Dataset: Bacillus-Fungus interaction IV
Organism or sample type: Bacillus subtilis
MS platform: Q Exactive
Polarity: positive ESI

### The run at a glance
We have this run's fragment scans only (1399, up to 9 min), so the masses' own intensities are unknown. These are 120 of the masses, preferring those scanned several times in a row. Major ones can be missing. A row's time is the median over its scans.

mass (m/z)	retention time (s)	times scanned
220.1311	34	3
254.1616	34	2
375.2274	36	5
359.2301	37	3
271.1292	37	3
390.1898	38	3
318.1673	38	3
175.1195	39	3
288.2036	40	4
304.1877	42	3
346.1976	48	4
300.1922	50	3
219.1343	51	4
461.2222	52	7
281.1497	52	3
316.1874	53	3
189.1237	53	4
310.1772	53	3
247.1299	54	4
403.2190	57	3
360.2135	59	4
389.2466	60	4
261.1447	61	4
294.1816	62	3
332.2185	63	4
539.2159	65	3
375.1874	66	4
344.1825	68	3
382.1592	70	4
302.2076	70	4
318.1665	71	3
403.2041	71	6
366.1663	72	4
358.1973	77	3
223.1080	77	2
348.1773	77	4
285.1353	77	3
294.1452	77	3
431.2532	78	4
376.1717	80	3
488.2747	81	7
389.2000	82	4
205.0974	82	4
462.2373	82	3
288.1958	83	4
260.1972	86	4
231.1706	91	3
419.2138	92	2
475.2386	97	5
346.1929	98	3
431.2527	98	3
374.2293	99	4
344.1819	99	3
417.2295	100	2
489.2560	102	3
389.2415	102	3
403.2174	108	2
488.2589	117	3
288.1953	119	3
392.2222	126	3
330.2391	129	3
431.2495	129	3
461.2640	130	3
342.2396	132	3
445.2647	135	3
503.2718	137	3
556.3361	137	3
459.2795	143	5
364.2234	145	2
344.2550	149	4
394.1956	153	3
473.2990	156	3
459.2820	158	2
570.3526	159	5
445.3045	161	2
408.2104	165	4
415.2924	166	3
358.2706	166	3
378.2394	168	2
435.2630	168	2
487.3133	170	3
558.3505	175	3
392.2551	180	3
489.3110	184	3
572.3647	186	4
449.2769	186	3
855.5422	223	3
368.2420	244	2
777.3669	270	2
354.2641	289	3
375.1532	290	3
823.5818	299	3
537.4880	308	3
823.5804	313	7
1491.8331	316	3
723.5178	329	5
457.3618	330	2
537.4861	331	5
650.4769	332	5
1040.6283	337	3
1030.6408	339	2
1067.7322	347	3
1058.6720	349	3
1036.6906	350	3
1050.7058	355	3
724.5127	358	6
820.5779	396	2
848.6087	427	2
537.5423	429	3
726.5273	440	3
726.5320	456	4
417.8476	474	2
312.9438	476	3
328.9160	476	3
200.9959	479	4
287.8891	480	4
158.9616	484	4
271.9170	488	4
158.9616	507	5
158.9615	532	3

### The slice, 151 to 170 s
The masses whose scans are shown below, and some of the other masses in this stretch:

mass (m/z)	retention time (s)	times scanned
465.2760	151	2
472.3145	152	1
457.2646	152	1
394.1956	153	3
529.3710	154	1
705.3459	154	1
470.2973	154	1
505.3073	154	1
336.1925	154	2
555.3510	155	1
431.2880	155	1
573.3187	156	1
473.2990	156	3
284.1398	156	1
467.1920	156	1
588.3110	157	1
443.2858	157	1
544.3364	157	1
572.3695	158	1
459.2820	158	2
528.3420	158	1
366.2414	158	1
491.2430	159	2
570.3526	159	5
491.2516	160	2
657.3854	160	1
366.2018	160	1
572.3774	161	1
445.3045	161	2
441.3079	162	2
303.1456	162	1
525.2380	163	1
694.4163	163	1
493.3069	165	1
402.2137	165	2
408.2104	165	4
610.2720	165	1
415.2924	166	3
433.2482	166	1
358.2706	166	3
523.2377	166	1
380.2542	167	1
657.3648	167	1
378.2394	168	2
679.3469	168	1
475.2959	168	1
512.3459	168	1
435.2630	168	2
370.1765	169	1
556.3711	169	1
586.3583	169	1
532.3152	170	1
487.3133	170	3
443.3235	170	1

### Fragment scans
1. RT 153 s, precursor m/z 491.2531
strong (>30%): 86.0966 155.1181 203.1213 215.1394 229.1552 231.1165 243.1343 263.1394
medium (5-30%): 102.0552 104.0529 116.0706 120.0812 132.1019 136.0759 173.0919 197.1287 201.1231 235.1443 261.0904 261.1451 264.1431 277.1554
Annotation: C21H39N4O7S+; most likely C21H38N4O7S as [M+H]+. No structure assigned. Estimated probability 0.99. Class: Carboxylic acids and derivatives.
Peaks: m/z 86.0966 C5H12N+ | m/z 102.0552 C4H8NO2+ | m/z 104.0529 C4H10NS+ | m/z 116.0706 C5H10NO2+ | m/z 120.0812 C8H10N+ | m/z 132.1019 C6H14NO2+ | m/z 136.0759 C8H10NO+ | m/z 155.1181 C8H15N2O+ | m/z 173.0919 C7H13N2O3+ | m/z 197.1287 C10H17N2O2+ | m/z 201.1231 C9H17N2O3+ | m/z 203.1213 C9H19N2OS+ | m/z 215.1394 C10H19N2O3+ | m/z 229.1552 C11H21N2O3+ | m/z 235.1443 C13H19N2O2+ | m/z 243.1343 C11H19N2O4+ | m/z 261.1451 C11H21N2O5+ | m/z 263.1394 C14H19N2O3+ | m/z 277.1554 C15H21N2O3+

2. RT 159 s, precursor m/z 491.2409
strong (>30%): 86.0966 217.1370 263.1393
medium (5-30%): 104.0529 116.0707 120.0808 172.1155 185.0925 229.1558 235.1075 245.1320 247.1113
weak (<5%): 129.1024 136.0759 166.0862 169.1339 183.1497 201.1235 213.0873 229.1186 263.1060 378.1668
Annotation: Fragments with one fitting formula: 120.0808 C8H10N+, 116.0707 C5H10NO2+, 86.0966 C5H12N+. No confident formula. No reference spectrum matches.

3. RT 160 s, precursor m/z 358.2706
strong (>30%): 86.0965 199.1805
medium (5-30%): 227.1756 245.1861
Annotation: C18H36N3O4+; most likely C18H35N3O4 as [M+H]+. No structure assigned. Estimated probability 0.99.
Possible structures for C18H35N3O4 [M+H]+ (probability): Leu-leu-leu, CC(C)CC(N)C(=O)NC(CC(C)C)C(=O)NC(CC(C)C)C(=O)O 0.15 | Ile-Ile-Ile, CCC(C)C(N)C(=O)NC(C(=O)NC(C(=O)O)C(C)CC)C(C)CC 0.04 | other 0.81
Peaks: m/z 86.0965 C5H12N+ | m/z 199.1805 C11H23N2O+ | m/z 227.1756 C12H23N2O2+ | m/z 245.1861 C12H25N2O3+

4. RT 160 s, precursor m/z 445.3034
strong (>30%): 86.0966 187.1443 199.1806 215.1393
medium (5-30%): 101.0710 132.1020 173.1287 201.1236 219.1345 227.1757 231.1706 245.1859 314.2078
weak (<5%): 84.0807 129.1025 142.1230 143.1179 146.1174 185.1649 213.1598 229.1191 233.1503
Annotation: C21H41N4O6+; most likely C21H40N4O6 as [M+H]+. No structure assigned. Estimated probability 0.98.
Peaks: m/z 86.0966 C5H12N+ | m/z 101.0710 C4H9N2O+ | m/z 132.1020 C6H14NO2+ | m/z 173.1287 C8H17N2O2+ | m/z 185.1649 C10H21N2O+ | m/z 187.1443 C9H19N2O2+ | m/z 199.1806 C11H23N2O+ | m/z 201.1236 C9H17N2O3+ | m/z 215.1393 C10H19N2O3+ | m/z 219.1345 C9H19N2O4+ | m/z 227.1757 C12H23N2O2+ | m/z 231.1706 C11H23N2O3+ | m/z 245.1859 C12H25N2O3+ | m/z 314.2078 C15H28N3O4+

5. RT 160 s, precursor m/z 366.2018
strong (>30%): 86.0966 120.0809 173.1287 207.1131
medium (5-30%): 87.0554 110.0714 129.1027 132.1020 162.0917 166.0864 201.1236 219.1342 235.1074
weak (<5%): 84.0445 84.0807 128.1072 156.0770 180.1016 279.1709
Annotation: [M+H]+ of C18H27N3O5; a weak lead is Ser-Leu-Phe, CC(C)CC(NC(=O)C(N)CO)C(=O)NC(Cc1ccccc1)C(=O)O or something close to it. Estimated probability 0.52. Class: Polypeptides.
Possible structures for C18H27N3O5 [M+H]+ (probability): Ser-Leu-Phe, CC(C)CC(NC(=O)C(N)CO)C(=O)NC(Cc1ccccc1)C(=O)O 0.26 | Ser-Ile-Phe, CCC(C)C(NC(=O)C(N)CO)C(=O)NC(Cc1ccccc1)C(=O)O 0.07 | other 0.67
Peaks: m/z 86.0966 C5H12N+ | m/z 87.0554 C3H7N2O+ | m/z 110.0714 C5H8N3+ | m/z 120.0809 C8H10N+ | m/z 128.1072 C7H14NO+ | m/z 129.1027 C6H13N2O+ | m/z 132.1020 C6H14NO2+ | m/z 162.0917 C10H12NO+ | m/z 166.0864 C9H12NO2+ | m/z 173.1287 C8H17N2O2+ | m/z 201.1236 C9H17N2O3+ | m/z 207.1131 C11H15N2O2+ | m/z 219.1342 C9H19N2O4+ | m/z 235.1074 C12H15N2O3+

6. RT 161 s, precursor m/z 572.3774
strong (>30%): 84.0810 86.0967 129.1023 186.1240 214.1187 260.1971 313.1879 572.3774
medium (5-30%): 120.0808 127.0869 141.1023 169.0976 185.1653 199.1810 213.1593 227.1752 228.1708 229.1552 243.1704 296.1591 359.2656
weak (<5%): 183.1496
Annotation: Tentative composition C26H50N7O7+. Estimated probability 0.59.
Peaks: m/z 84.0810 C5H10N+ | m/z 86.0967 C5H12N+ | m/z 120.0808 C8H10N+ | m/z 127.0869 C6H11N2O+ | m/z 129.1023 C6H13N2O+ | m/z 141.1023 C7H13N2O+ | m/z 169.0976 C8H13N2O2+ | m/z 183.1496 C10H19N2O+ | m/z 185.1653 C10H21N2O+ | m/z 186.1240 C8H16N3O2+ | m/z 199.1810 C11H23N2O+ | m/z 213.1593 C11H21N2O2+ | m/z 214.1187 C9H16N3O3+ | m/z 227.1752 C12H23N2O2+ | m/z 228.1708 C11H22N3O2+ | m/z 229.1552 C11H21N2O3+ | m/z 243.1704 C12H23N2O3+ | m/z 260.1971 C12H26N3O3+ | m/z 313.1879 C14H25N4O4+ | m/z 359.2656 C17H35N4O4+ | m/z 572.3774 C26H50N7O7+ (precursor)

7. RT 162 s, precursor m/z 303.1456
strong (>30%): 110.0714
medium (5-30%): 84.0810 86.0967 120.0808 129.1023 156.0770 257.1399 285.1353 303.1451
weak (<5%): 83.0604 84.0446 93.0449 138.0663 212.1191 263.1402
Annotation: Composition C15H19N4O3+; not identified further. Estimated probability 1.00. Class: Carboxylic acids and derivatives.
Peaks: m/z 84.0810 C5H10N+ | m/z 86.0967 C5H12N+ | m/z 110.0714 C5H8N3+ | m/z 120.0808 C8H10N+ | m/z 129.1023 C6H13N2O+ | m/z 138.0663 C6H8N3O+ | m/z 156.0770 C6H10N3O2+ | m/z 257.1399 C14H17N4O+ | m/z 285.1353 C15H17N4O2+ | m/z 303.1451 C15H19N4O3+ (precursor)

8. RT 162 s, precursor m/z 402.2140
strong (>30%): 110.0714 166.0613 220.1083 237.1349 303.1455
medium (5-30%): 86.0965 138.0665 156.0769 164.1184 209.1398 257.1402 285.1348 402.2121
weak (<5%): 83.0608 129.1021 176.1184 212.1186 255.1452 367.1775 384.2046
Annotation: Likely CC(C)C(N)C(=O)NC(Cc1cnc[nH]1)C(=O)NC(Cc1ccccc1)C(=O)O or a close isomer (C20H27N5O4, [M+H]+). Estimated probability 0.74. Class: Polypeptides.
Peaks: m/z 86.0965 C5H12N+ | m/z 110.0714 C5H8N3+ | m/z 138.0665 C6H8N3O+ | m/z 156.0769 C6H10N3O2+ | m/z 164.1184 C9H14N3+ | m/z 166.0613 C7H8N3O2+ | m/z 209.1398 C10H17N4O+ | m/z 220.1083 C11H14N3O2+ | m/z 237.1349 C11H17N4O2+ | m/z 257.1402 C14H17N4O+ | m/z 285.1348 C15H17N4O2+ | m/z 303.1455 C15H19N4O3+ | m/z 402.2121 C20H28N5O4+ (precursor)

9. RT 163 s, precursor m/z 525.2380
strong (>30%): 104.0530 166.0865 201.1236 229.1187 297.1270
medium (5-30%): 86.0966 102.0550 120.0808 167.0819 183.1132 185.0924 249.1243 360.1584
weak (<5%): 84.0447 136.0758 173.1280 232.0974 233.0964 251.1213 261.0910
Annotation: C24H37N4O7S+; most likely C24H36N4O7S as [M+H]+. No structure assigned. Estimated probability 0.99.
Possible structures for C24H36N4O7S [M+H]+ (probability): CSCCC(NC(=O)C(CCC(=O)O)NC(=O)C(N)C(C)C)C(=O)NC(Cc1ccccc1)C(=O)O (in silico) 0.16 | other 0.84
Peaks: m/z 86.0966 C5H12N+ | m/z 102.0550 C4H8NO2+ | m/z 104.0530 C4H10NS+ | m/z 120.0808 C8H10N+ | m/z 166.0865 C9H12NO2+ | m/z 167.0819 C8H11N2O2+ | m/z 183.1132 C9H15N2O2+ | m/z 185.0924 C8H13N2O3+ | m/z 201.1236 C9H17N2O3+ | m/z 229.1187 C10H17N2O4+ | m/z 249.1243 C13H17N2O3+

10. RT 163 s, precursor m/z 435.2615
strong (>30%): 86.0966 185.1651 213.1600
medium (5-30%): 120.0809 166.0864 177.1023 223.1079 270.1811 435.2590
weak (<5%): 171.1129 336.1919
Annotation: C22H35N4O5+; most likely C22H34N4O5 as [M+H]+. No structure assigned. Estimated probability 1.00. Class: Polypeptides.
Peaks: m/z 86.0966 C5H12N+ | m/z 120.0809 C8H10N+ | m/z 166.0864 C9H12NO2+ | m/z 177.1023 C10H13N2O+ | m/z 185.1651 C10H21N2O+ | m/z 213.1600 C11H21N2O2+ | m/z 223.1079 C11H15N2O3+ | m/z 270.1811 C13H24N3O3+ | m/z 435.2590 C22H35N4O5+ (precursor)

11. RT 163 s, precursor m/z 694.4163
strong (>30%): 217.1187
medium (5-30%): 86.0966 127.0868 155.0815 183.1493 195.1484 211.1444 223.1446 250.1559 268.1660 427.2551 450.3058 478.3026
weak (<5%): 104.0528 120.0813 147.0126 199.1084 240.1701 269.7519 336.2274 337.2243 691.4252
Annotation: Tentative composition C33H56N7O9+. Estimated probability 0.63.
Peaks: m/z 86.0966 C5H12N+ | m/z 127.0868 C6H11N2O+ | m/z 155.0815 C7H11N2O2+ | m/z 183.1493 C10H19N2O+ | m/z 199.1084 C9H15N2O3+ | m/z 211.1444 C11H19N2O2+ | m/z 217.1187 C9H17N2O4+ | m/z 223.1446 C12H19N2O2+ | m/z 250.1559 C13H20N3O2+ | m/z 268.1660 C13H22N3O3+ | m/z 427.2551 C20H35N4O6+

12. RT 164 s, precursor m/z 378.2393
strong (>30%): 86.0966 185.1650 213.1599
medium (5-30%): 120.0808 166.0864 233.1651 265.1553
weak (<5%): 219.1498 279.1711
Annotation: [M+H]+ of C20H31N3O4; a weak lead is Ile-Val-Phe, CCC(C)C(N)C(=O)NC(C(=O)NC(Cc1ccccc1)C(=O)O)C(C)C or something close to it. Estimated probability 0.52. Class: Polypeptides.
Possible structures for C20H31N3O4 [M+H]+ (probability): Ile-Val-Phe, CCC(C)C(N)C(=O)NC(C(=O)NC(Cc1ccccc1)C(=O)O)C(C)C 0.13 | Leu-Val-Phe, CC(C)CC(N)C(=O)NC(C(=O)NC(Cc1ccccc1)C(=O)O)C(C)C 0.10 | Val-Leu-Phe, CC(C)CC(NC(=O)C(N)C(C)C)C(=O)NC(Cc1ccccc1)C(=O)O 0.07 | Val-Ile-Phe, CCC(C)C(NC(=O)C(N)C(C)C)C(=O)NC(Cc1ccccc1)C(=O)O 0.06 | other 0.64
Peaks: m/z 86.0966 C5H12N+ | m/z 120.0808 C8H10N+ | m/z 166.0864 C9H12NO2+ | m/z 185.1650 C10H21N2O+ | m/z 213.1599 C11H21N2O2+ | m/z 219.1498 C13H19N2O+ | m/z 233.1651 C14H21N2O+ | m/z 265.1553 C14H21N2O3+

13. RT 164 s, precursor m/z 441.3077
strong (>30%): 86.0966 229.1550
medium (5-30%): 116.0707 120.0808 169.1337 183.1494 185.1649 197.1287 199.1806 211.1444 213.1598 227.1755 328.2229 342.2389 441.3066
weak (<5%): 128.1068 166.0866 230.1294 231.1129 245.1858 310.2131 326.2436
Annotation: C22H41N4O5+; most likely C22H40N4O5 as [M+H]+. No structure assigned. Estimated probability 0.98.
Peaks: m/z 86.0966 C5H12N+ | m/z 116.0707 C5H10NO2+ | m/z 120.0808 C8H10N+ | m/z 169.1337 C9H17N2O+ | m/z 183.1494 C10H19N2O+ | m/z 185.1649 C10H21N2O+ | m/z 197.1287 C10H17N2O2+ | m/z 199.1806 C11H23N2O+ | m/z 211.1444 C11H19N2O2+ | m/z 213.1598 C11H21N2O2+ | m/z 227.1755 C12H23N2O2+ | m/z 229.1550 C11H21N2O3+ | m/z 310.2131 C16H28N3O3+ | m/z 328.2229 C16H30N3O4+ | m/z 342.2389 C17H32N3O4+ | m/z 441.3066 C22H41N4O5+ (precursor)

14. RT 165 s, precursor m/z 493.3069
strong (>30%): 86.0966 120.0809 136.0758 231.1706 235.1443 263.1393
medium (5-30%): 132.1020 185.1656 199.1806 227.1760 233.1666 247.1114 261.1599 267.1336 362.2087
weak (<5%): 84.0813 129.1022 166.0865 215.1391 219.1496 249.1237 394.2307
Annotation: Tentative composition C22H45N4O6S+. Another ion of the same compound would help confirm this. Estimated probability 0.79.
Peaks: m/z 86.0966 C5H12N+ | m/z 120.0809 C8H10N+ | m/z 132.1020 C6H14NO2+ | m/z 136.0758 C8H10NO+ | m/z 185.1656 C10H21N2O+ | m/z 199.1806 C11H23N2O+ | m/z 219.1496 C13H19N2O+ | m/z 227.1760 C12H23N2O2+ | m/z 231.1706 C11H23N2O3+ | m/z 235.1443 C13H19N2O2+ | m/z 261.1599 C15H21N2O2+ | m/z 263.1393 C14H19N2O3+ | m/z 267.1336 C13H19N2O4+

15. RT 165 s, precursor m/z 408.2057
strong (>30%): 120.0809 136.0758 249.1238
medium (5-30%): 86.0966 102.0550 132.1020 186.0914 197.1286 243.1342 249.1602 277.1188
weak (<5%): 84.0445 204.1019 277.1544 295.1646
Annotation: Fragments with one fitting formula: 136.0758 C8H10NO+, 132.1020 C6H14NO2+, 120.0809 C8H10N+, 102.0550 C4H8NO2+, 86.0966 C5H12N+. Candidate ion formulas, none certain: C20H31N3O4P+, score 0.26. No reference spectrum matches.

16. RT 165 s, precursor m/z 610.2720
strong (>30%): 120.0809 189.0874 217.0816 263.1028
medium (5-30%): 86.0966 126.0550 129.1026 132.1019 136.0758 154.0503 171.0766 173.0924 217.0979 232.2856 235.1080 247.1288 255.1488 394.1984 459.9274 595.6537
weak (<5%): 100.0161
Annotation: C27H40N5O11+; most likely C27H39N5O11 as [M+H]+. No structure assigned. Estimated probability 0.99.
Peaks: m/z 86.0966 C5H12N+ | m/z 120.0809 C8H10N+ | m/z 126.0550 C6H8NO2+ | m/z 129.1026 C6H13N2O+ | m/z 132.1019 C6H14NO2+ | m/z 136.0758 C8H10NO+ | m/z 154.0503 C7H8NO3+ | m/z 171.0766 C7H11N2O3+ | m/z 173.0924 C7H13N2O3+ | m/z 189.0874 C7H13N2O4+ | m/z 217.0816 C8H13N2O5+ | m/z 217.0979 C12H13N2O2+ | m/z 235.1080 C12H15N2O3+ | m/z 247.1288 C10H19N2O5+ | m/z 255.1488 C16H19N2O+ | m/z 263.1028 C13H15N2O4+ | m/z 394.1984 C19H28N3O6+

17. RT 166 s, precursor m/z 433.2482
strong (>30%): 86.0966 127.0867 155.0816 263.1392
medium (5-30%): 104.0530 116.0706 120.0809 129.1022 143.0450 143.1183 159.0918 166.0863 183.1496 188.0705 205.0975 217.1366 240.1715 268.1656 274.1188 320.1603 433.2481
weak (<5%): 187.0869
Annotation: Fragments with one fitting formula: 159.0918 C10H11N2+, 143.1183 C7H15N2O+, 143.0450 C5H7N2O3+, 127.0867 C6H11N2O+, 120.0809 C8H10N+, 116.0706 C5H10NO2+, 86.0966 C5H12N+. Candidate ion formulas, none certain: C27H33N2O3+, score 0.09. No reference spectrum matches.

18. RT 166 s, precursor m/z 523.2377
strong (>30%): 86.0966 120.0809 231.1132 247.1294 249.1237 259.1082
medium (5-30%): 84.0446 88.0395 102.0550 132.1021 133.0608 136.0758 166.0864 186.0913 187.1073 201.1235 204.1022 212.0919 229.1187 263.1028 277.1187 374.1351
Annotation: C24H35N4O9+; most likely C24H34N4O9 as [M+H]+. No structure assigned. Estimated probability 0.99. Class: Polypeptides.
Possible structures for C24H34N4O9 [M+H]+ (probability): CC(C)CC(NC(=O)C(CC(=O)O)NC(=O)C(Cc1ccccc1)NC(=O)C(N)CCC(=O)O)C(=O)O (in silico) 0.09 | CCC(C)C(NC(=O)C(CC(=O)O)NC(=O)C(Cc1ccccc1)NC(=O)C(N)CCC(=O)O)C(=O)O (in silico) 0.04 | other 0.87
Peaks: m/z 84.0446 C4H6NO+ | m/z 86.0966 C5H12N+ | m/z 88.0395 C3H6NO2+ | m/z 102.0550 C4H8NO2+ | m/z 120.0809 C8H10N+ | m/z 132.1021 C6H14NO2+ | m/z 133.0608 C4H9N2O3+ | m/z 136.0758 C8H10NO+ | m/z 166.0864 C9H12NO2+ | m/z 186.0913 C12H12NO+ | m/z 187.1073 C8H15N2O3+ | m/z 201.1235 C9H17N2O3+ | m/z 204.1022 C12H14NO2+ | m/z 212.0919 C10H14NO4+ | m/z 229.1187 C10H17N2O4+ | m/z 231.1132 C13H15N2O2+ | m/z 247.1294 C10H19N2O5+ | m/z 249.1237 C13H17N2O3+ | m/z 259.1082 C14H15N2O3+ | m/z 263.1028 C13H15N2O4+ | m/z 277.1187 C14H17N2O4+ | m/z 374.1351 C18H20N3O6+

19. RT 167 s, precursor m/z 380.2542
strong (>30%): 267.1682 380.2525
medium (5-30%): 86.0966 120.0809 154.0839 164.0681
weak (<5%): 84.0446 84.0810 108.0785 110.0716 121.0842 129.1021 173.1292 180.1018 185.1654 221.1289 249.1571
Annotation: C18H35N3NaO4+; most likely C18H35N3O4 as [M+Na]+. No structure assigned. Estimated probability 0.89.
Peaks: m/z 84.0810 C5H10N+ | m/z 86.0966 C5H12N+ | m/z 120.0809 C8H10N+ | m/z 129.1021 C6H13N2O+ | m/z 154.0839 C6H13NNaO2+ | m/z 164.0681 C7H11NNaO2+ | m/z 173.1292 C8H17N2O2+ | m/z 180.1018 C10H14NO2+ | m/z 267.1682 C12H24N2NaO3+ | m/z 380.2525 C18H35N3NaO4+ (precursor)

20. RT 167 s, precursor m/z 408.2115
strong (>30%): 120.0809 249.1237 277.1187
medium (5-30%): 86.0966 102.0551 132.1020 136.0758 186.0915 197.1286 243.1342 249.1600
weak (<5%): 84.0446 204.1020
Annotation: C20H30N3O6+; most likely C20H29N3O6 as [M+H]+. No structure assigned. Estimated probability 1.00. Class: Polypeptides.
Peaks: m/z 86.0966 C5H12N+ | m/z 102.0551 C4H8NO2+ | m/z 120.0809 C8H10N+ | m/z 132.1020 C6H14NO2+ | m/z 136.0758 C8H10NO+ | m/z 186.0915 C12H12NO+ | m/z 197.1286 C10H17N2O2+ | m/z 243.1342 C11H19N2O4+ | m/z 249.1237 C13H17N2O3+ | m/z 249.1600 C14H21N2O2+ | m/z 277.1187 C14H17N2O4+

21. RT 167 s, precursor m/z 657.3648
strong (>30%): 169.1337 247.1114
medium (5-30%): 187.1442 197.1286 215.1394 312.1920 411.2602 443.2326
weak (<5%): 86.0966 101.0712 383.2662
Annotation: C30H53N6O8S+; most likely C30H52N6O8S as [M+H]+. No structure assigned. Estimated probability 0.74.
Peaks: m/z 86.0966 C5H12N+ | m/z 169.1337 C9H17N2O+ | m/z 187.1442 C9H19N2O2+ | m/z 197.1286 C10H17N2O2+ | m/z 215.1394 C10H19N2O3+ | m/z 312.1920 C15H26N3O4+ | m/z 411.2602 C20H35N4O5+ | m/z 443.2326 C20H35N4O5S+

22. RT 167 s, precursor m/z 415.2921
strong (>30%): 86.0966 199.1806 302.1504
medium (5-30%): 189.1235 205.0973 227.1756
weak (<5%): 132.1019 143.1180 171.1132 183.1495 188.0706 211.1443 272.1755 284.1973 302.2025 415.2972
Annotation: C20H39N4O5+; most likely C20H38N4O5 as [M+H]+. No structure assigned. Estimated probability 0.96. Class: Polypeptides.
Peaks: m/z 86.0966 C5H12N+ | m/z 183.1495 C10H19N2O+ | m/z 188.0706 C11H10NO2+ | m/z 189.1235 C8H17N2O3+ | m/z 199.1806 C11H23N2O+ | m/z 205.0973 C11H13N2O2+ | m/z 211.1443 C11H19N2O2+ | m/z 227.1756 C12H23N2O2+

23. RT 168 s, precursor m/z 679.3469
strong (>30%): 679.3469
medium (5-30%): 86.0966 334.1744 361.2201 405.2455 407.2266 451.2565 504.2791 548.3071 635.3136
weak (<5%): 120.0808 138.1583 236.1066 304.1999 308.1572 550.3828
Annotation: Comes out with scan 21, and the two masses fit one molecule, C30H52N6O8S, as [M+H]+ there and [M+Na]+ here. The ion is then C30H52N6NaO8S+.
Peaks: m/z 86.0966 C5H12N+ | m/z 120.0808 C8H10N+ | m/z 304.1999 C15H27N3NaO2+ | m/z 334.1744 C15H25N3NaO4+ | m/z 679.3469 C30H52N6NaO8S+ (precursor)

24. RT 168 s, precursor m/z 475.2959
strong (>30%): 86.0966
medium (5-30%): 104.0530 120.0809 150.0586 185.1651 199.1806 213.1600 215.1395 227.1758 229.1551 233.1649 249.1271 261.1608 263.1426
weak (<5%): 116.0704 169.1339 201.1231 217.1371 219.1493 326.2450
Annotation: C22H43N4O5S+; most likely C22H42N4O5S as [M+H]+. No structure assigned. Estimated probability 0.99.
Peaks: m/z 86.0966 C5H12N+ | m/z 104.0530 C4H10NS+ | m/z 116.0704 C5H10NO2+ | m/z 120.0809 C8H10N+ | m/z 150.0586 C5H12NO2S+ | m/z 185.1651 C10H21N2O+ | m/z 199.1806 C11H23N2O+ | m/z 213.1600 C11H21N2O2+ | m/z 215.1395 C10H19N2O3+ | m/z 227.1758 C12H23N2O2+ | m/z 229.1551 C11H21N2O3+ | m/z 233.1649 C14H21N2O+ | m/z 261.1608 C15H21N2O2+ | m/z 263.1426 C11H23N2O3S+

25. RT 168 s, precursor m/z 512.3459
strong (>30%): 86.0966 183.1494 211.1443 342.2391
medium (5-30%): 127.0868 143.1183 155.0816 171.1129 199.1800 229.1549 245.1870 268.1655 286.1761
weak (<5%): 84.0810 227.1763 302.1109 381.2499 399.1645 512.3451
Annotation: C25H46N5O6+; most likely C25H45N5O6 as [M+H]+. No structure assigned. Estimated probability 0.95.
Peaks: m/z 86.0966 C5H12N+ | m/z 127.0868 C6H11N2O+ | m/z 143.1183 C7H15N2O+ | m/z 155.0816 C7H11N2O2+ | m/z 171.1129 C8H15N2O2+ | m/z 183.1494 C10H19N2O+ | m/z 199.1800 C11H23N2O+ | m/z 211.1443 C11H19N2O2+ | m/z 229.1549 C11H21N2O3+ | m/z 245.1870 C12H25N2O3+ | m/z 268.1655 C13H22N3O3+ | m/z 286.1761 C13H24N3O4+ | m/z 342.2391 C17H32N3O4+ | m/z 512.3451 C25H46N5O6+ (precursor)

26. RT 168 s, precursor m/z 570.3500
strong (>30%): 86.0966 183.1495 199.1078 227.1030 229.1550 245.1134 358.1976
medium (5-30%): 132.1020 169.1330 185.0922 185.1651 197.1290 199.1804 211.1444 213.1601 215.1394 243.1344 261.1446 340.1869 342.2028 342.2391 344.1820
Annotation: [M+H]+ of C27H47N5O8; a weak lead is CC(C)CC(NC(=O)C(CC(C)C)NC(=O)C1CCCN1C(=O)C(N)C(C)C)C(=O)NC(CCC(=O)O)C(=O)O or something close to it. Estimated probability 0.51.
Peaks: m/z 86.0966 C5H12N+ | m/z 132.1020 C6H14NO2+ | m/z 169.1330 C9H17N2O+ | m/z 183.1495 C10H19N2O+ | m/z 185.0922 C8H13N2O3+ | m/z 185.1651 C10H21N2O+ | m/z 197.1290 C10H17N2O2+ | m/z 199.1078 C9H15N2O3+ | m/z 199.1804 C11H23N2O+ | m/z 211.1444 C11H19N2O2+ | m/z 213.1601 C11H21N2O2+ | m/z 215.1394 C10H19N2O3+ | m/z 227.1030 C10H15N2O4+ | m/z 229.1550 C11H21N2O3+ | m/z 243.1344 C11H19N2O4+ | m/z 245.1134 C10H17N2O5+ | m/z 261.1446 C11H21N2O5+ | m/z 340.1869 C16H26N3O5+ | m/z 342.2028 C16H28N3O5+ | m/z 342.2391 C17H32N3O4+ | m/z 344.1820 C15H26N3O6+ | m/z 358.1976 C16H28N3O6+

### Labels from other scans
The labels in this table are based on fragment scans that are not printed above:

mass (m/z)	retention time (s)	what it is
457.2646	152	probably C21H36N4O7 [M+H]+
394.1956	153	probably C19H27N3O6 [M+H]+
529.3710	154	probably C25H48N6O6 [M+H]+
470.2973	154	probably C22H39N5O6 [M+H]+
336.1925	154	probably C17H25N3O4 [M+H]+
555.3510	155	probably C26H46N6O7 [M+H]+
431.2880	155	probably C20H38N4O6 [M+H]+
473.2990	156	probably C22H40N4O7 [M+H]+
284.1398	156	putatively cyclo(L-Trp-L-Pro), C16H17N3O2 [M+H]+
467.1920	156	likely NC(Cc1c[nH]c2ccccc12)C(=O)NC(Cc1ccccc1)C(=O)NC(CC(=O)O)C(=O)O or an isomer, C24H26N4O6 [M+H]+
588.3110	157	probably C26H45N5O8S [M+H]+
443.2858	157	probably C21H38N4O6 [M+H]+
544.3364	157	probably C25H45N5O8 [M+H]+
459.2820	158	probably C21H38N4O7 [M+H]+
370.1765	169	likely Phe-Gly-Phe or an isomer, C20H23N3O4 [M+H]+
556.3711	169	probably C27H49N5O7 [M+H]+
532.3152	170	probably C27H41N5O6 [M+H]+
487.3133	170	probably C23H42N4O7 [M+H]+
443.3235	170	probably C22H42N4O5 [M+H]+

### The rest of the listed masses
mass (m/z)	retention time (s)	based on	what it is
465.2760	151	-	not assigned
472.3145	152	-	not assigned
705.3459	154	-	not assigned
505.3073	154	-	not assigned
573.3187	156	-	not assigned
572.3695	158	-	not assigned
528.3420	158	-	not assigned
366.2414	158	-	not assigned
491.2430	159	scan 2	not assigned
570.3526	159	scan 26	tentatively CC(C)CC(NC(=O)C(CC(C)C)NC(=O)C1CCCN1C(=O)C(N)C(C)C)C(=O)NC(CCC(=O)O)C(=O)O or an isomer, C27H47N5O8 [M+H]+
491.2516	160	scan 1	probably C21H38N4O7S [M+H]+
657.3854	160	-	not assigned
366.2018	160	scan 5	tentatively Ser-Leu-Phe or an isomer, C18H27N3O5 [M+H]+
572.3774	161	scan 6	tentatively C26H50N7O7+
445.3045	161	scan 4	probably C21H40N4O6 [M+H]+
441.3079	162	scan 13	probably C22H40N4O5 [M+H]+
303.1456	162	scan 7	C15H19N4O3+
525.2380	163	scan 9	probably C24H36N4O7S [M+H]+
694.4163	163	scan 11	tentatively C33H56N7O9+
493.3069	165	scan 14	tentatively C22H45N4O6S+
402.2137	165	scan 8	likely CC(C)C(N)C(=O)NC(Cc1cnc[nH]1)C(=O)NC(Cc1ccccc1)C(=O)O or an isomer, C20H27N5O4 [M+H]+
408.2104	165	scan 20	probably C20H29N3O6 [M+H]+
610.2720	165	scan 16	probably C27H39N5O11 [M+H]+
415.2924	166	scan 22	probably C20H38N4O5 [M+H]+
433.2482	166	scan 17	not assigned
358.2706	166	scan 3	probably C18H35N3O4 [M+H]+
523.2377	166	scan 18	probably C24H34N4O9 [M+H]+
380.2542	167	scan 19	probably C18H35N3O4 [M+Na]+
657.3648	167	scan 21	probably C30H52N6O8S [M+H]+
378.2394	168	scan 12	tentatively Ile-Val-Phe or an isomer, C20H31N3O4 [M+H]+
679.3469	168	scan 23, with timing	probably [M+Na]+ of the molecule that gives 657.3648 (C30H52N6O8S)
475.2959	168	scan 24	probably C22H42N4O5S [M+H]+
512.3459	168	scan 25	probably C25H45N5O6 [M+H]+
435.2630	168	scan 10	probably C22H34N4O5 [M+H]+
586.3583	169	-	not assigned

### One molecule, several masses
- At 167 s, 2 masses probably come from one molecule, C30H52N6O8S: 657.3648 [M+H]+ and 679.3469 [M+Na]+.